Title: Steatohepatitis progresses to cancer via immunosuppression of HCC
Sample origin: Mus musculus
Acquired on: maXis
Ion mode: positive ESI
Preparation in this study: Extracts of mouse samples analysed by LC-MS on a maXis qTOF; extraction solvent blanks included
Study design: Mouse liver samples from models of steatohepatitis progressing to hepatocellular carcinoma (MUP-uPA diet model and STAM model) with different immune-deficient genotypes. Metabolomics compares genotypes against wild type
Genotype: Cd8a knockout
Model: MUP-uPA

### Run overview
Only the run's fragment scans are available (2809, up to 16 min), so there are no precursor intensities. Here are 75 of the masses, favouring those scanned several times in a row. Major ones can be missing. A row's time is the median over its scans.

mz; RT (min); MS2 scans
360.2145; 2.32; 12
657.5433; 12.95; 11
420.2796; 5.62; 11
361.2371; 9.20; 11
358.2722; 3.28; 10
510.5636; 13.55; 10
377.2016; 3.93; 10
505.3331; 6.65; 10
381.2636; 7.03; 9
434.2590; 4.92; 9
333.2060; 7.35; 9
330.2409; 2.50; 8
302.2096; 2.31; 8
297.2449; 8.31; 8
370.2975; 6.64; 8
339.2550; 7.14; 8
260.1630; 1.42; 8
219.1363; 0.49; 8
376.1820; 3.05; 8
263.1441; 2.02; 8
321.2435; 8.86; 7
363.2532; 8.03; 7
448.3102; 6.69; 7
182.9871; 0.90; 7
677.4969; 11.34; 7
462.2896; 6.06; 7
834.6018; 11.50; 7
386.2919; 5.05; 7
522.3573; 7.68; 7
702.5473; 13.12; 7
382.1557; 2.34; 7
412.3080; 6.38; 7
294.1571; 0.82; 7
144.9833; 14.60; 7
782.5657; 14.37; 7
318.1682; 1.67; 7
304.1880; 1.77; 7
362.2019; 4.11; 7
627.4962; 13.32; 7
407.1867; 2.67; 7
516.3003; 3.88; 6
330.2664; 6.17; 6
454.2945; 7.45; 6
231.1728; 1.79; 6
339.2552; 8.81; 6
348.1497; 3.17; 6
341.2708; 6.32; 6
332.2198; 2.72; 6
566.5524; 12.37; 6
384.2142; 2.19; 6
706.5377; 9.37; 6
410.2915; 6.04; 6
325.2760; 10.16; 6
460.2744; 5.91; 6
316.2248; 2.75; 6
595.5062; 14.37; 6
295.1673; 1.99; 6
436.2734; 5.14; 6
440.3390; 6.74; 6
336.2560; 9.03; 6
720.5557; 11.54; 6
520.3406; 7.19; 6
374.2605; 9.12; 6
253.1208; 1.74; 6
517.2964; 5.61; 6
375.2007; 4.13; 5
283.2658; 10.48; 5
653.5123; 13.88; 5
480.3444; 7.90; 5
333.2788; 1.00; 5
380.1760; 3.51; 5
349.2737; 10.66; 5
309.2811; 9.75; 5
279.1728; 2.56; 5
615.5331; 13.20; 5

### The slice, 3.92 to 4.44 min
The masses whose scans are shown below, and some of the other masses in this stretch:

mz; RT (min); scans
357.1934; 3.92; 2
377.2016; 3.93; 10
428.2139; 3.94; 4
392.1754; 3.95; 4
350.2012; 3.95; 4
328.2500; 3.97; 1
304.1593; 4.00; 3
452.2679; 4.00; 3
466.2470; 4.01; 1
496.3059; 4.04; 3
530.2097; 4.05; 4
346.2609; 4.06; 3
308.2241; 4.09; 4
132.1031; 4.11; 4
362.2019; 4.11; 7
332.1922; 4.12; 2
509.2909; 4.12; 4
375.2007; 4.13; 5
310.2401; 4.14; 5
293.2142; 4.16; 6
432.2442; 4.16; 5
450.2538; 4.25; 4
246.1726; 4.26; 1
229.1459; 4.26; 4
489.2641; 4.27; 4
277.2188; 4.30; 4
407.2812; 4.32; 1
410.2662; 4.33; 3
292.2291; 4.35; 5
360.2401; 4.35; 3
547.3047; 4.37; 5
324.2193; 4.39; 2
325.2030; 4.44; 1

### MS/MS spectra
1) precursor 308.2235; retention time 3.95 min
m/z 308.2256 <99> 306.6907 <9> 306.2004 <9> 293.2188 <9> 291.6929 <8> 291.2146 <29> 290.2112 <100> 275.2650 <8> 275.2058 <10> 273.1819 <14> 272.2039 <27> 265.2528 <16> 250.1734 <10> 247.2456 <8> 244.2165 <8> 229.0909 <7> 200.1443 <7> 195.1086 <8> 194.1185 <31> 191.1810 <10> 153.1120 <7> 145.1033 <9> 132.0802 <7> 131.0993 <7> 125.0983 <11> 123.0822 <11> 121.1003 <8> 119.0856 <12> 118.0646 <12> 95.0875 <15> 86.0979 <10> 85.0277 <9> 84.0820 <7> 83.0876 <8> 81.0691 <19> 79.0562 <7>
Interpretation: Precursor loses 2 H2O to 272.2039. Best ion formula, uncertain: C18H30NO3+.

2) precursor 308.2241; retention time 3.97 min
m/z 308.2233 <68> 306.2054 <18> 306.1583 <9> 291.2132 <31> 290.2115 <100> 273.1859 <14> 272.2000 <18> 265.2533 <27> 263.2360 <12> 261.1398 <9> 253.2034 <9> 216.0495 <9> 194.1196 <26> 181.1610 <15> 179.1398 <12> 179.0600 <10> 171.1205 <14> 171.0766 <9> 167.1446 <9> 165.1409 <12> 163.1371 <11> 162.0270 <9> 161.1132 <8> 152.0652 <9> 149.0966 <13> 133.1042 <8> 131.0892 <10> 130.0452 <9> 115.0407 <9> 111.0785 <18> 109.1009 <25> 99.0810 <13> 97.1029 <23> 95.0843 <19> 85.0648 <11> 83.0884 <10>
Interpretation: Precursor loses H2O + NH3 to 273.1859. Best ion formula, uncertain: C18H30NO3+. This scan alone may not settle the call.

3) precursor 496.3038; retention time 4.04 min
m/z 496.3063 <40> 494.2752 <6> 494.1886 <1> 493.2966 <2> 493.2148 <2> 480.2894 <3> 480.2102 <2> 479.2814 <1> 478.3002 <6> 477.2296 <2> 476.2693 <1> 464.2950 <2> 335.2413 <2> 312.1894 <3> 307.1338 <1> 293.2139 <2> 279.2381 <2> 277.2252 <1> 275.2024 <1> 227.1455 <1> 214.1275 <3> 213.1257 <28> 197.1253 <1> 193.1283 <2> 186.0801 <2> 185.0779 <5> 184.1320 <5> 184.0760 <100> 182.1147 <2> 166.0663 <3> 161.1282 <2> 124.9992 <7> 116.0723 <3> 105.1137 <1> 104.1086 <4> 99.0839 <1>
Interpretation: Tentatively the lipid PC 15:0 (C23H46NO8P, [M+H]+). This scan alone may not settle the call.

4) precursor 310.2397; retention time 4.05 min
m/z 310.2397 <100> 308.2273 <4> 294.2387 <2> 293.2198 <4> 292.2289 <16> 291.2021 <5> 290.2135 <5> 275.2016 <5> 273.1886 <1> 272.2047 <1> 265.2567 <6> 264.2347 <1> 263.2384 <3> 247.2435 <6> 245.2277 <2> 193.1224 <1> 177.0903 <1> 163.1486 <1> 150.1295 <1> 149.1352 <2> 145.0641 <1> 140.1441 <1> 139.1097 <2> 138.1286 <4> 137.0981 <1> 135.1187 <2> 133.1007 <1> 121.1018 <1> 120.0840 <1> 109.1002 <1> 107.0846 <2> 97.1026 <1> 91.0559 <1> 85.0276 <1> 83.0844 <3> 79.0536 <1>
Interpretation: Precursor loses H2O to 292.2289, H2O + NH3 to 275.2016. Best ion formula, uncertain: C18H32NO3+. This scan alone may not settle the call.

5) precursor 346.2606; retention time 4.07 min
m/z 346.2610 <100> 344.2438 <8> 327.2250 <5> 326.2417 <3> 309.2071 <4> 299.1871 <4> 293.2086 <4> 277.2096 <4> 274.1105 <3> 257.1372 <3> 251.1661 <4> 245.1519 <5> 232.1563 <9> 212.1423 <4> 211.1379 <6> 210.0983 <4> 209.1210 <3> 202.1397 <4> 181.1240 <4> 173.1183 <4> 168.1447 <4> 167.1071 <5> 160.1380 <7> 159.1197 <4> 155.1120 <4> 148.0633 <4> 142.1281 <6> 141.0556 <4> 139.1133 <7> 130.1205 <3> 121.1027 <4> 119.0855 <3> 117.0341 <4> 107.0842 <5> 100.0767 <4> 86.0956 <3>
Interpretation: Best ion formula, uncertain: C18H36NO5+. This spectrum alone may not be enough to confirm it.

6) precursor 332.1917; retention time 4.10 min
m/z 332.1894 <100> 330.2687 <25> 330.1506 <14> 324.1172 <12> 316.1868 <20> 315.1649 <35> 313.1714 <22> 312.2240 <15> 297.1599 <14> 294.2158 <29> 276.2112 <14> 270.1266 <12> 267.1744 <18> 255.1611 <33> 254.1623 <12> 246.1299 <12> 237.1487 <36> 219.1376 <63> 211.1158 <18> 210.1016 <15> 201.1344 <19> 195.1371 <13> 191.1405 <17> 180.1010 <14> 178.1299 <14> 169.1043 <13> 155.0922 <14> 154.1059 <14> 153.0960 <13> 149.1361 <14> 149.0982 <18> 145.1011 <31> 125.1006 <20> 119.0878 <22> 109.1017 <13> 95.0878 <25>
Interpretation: Precursor loses NH3 to 315.1649. Best ion formula, uncertain: C16H30NO4S+. This scan alone may not settle the call.

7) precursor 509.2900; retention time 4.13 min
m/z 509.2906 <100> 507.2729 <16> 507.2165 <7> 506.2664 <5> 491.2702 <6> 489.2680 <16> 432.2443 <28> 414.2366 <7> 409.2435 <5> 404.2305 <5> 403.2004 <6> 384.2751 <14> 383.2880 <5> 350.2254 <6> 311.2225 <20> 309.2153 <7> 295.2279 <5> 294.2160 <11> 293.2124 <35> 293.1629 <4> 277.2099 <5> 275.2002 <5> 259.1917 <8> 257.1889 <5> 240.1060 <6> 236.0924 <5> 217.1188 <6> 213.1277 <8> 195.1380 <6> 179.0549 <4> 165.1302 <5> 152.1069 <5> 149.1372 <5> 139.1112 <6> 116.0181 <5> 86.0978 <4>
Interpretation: C23H45N2O8S+; most likely C23H44N2O8S as [M+H]+. No structure assigned. This scan alone may not settle the call.
Chance of each structure for C23H44N2O8S [M+H]+: C[N+](C)(C)CC(CC(=O)[O-])OC(=O)CCCCCCCCCCCCC(=O)NCCS(=O)(=O)O (in silico): 16% | none of these: 84%

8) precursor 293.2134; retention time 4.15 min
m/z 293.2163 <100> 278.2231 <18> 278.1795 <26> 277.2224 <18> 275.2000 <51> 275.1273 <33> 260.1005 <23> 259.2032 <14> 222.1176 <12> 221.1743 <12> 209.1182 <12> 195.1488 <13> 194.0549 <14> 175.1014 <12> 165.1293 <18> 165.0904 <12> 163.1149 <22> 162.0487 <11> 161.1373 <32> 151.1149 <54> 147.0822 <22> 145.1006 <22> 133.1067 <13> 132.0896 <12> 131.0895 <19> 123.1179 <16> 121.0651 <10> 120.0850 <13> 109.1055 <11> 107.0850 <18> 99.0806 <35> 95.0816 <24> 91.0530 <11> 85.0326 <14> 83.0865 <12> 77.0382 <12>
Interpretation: Best ion formula, uncertain: C18H29O3+. This scan alone may not settle the call. Some main peaks are unassigned, so the spectrum may be mixed.

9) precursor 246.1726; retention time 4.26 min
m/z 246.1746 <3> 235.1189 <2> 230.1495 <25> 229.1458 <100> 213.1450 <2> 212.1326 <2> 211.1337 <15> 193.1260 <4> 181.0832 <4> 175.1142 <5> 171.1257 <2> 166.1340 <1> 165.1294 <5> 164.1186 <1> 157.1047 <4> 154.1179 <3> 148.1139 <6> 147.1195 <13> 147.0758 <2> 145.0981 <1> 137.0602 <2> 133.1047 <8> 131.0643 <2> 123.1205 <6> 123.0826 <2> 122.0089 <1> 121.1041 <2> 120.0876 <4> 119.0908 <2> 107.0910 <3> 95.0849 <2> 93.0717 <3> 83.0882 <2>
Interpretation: Precursor loses NH3 to 229.1458. Tentatively the lipid FA 12:2;O2 (C12H20O4, [M+NH4]+).

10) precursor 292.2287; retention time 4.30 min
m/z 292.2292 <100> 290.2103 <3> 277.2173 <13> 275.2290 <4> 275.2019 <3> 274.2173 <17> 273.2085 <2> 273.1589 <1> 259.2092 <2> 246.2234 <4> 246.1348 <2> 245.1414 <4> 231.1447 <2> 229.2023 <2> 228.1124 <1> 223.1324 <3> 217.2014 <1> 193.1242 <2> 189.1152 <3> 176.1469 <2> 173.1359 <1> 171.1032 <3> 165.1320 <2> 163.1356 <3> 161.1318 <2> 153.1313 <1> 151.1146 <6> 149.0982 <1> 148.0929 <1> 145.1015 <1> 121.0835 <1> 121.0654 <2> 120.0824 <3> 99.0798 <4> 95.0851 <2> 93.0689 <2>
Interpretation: Ion formula C18H30NO2+; adduct and structure open.

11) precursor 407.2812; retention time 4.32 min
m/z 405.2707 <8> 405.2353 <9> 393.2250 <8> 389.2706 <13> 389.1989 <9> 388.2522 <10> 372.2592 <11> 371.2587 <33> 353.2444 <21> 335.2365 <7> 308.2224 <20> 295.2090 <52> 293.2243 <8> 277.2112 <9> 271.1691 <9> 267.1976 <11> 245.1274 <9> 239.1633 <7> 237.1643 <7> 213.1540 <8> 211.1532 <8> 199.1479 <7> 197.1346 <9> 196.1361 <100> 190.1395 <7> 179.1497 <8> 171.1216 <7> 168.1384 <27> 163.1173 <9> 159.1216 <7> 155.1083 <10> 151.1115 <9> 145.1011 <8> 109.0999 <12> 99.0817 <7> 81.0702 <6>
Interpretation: Precursor loses H2O to 389.2706, 2 H2O to 371.2587. Best ion formula, uncertain: C24H39O5+. Some main peaks are unassigned, so the spectrum may be mixed.

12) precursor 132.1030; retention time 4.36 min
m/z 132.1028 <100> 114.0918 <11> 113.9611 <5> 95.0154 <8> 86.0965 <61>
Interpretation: Precursor loses H2O to 114.0918. C6H14NO2+; most likely C6H13NO2 as [M+H]+. No structure assigned.

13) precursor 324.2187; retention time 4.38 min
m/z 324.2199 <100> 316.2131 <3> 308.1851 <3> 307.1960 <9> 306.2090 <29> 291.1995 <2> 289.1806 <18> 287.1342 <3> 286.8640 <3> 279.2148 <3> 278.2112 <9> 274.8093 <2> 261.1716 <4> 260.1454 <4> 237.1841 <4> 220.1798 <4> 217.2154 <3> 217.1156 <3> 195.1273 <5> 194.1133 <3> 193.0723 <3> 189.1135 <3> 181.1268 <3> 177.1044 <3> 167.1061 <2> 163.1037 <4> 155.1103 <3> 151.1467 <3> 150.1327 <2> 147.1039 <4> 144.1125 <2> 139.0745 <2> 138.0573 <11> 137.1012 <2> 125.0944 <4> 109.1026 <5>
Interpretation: Precursor loses NH3 to 307.1960, H2O to 306.2090, H2O + NH3 to 289.1806. Best ion formula, uncertain: C18H30NO4+.

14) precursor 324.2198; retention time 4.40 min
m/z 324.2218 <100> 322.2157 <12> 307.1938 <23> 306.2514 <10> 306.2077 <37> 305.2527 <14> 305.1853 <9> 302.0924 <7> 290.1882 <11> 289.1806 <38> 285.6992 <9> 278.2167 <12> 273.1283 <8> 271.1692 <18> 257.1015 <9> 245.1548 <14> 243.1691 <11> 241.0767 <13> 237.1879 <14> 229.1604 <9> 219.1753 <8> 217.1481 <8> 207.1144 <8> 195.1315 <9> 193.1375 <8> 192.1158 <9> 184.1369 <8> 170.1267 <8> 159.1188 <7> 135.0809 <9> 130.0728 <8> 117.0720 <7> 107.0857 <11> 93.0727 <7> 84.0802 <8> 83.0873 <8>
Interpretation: Precursor loses NH3 to 307.1938, CH2O2 to 278.2167. Best ion formula, uncertain: C18H30NO4+.

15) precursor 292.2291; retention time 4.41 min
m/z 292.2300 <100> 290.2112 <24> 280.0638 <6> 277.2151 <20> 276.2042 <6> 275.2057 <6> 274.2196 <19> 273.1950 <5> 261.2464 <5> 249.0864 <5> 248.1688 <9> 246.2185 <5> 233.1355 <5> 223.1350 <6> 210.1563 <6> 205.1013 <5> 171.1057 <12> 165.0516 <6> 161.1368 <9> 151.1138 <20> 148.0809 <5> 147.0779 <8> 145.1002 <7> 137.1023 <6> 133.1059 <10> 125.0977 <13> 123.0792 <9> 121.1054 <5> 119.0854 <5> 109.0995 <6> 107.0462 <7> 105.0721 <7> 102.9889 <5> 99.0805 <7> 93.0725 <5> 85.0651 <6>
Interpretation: Precursor loses NH3 to 275.2057, H2O to 274.2196. Best ion formula, uncertain: C18H30NO2+.

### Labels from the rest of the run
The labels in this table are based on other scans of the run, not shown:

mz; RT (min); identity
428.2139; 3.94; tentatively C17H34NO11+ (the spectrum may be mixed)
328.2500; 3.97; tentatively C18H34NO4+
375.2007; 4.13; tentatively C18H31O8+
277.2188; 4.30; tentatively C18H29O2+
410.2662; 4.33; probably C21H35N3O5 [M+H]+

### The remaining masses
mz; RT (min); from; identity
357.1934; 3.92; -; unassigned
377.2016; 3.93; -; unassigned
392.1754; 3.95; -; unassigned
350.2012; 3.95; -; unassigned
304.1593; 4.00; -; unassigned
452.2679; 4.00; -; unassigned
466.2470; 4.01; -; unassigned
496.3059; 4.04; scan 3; tentatively PC 15:0, C23H46NO8P [M+H]+
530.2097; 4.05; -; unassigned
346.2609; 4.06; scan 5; tentatively C18H36NO5+
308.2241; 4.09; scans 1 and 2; tentatively C18H30NO3+
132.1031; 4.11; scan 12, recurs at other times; probably C6H13NO2 [M+H]+ (perhaps background, or a peak's tail)
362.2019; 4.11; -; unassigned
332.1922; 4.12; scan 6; tentatively C16H30NO4S+
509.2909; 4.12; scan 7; probably C23H44N2O8S [M+H]+
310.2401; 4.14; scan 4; tentatively C18H32NO3+
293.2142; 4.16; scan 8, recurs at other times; tentatively C18H29O3+ (the spectrum may be mixed) (perhaps background, or a peak's tail)
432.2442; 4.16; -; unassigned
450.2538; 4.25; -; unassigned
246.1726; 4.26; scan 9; tentatively FA 12:2;O2, C12H20O4 [M+NH4]+
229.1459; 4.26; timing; probably [M+H]+ of the molecule that gives 246.1726 (tentatively FA 12:2;O2)
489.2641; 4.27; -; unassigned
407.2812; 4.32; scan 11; tentatively C24H39O5+ (the spectrum may be mixed)
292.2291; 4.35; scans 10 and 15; C18H30NO2+
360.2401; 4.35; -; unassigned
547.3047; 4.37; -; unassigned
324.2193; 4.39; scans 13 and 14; tentatively C18H30NO4+
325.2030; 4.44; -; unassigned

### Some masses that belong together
- At 4.26 min, 2 masses probably come from one molecule, tentatively FA 12:2;O2 (C12H20O4): 246.1726 [M+NH4]+ and 229.1459 [M+H]+.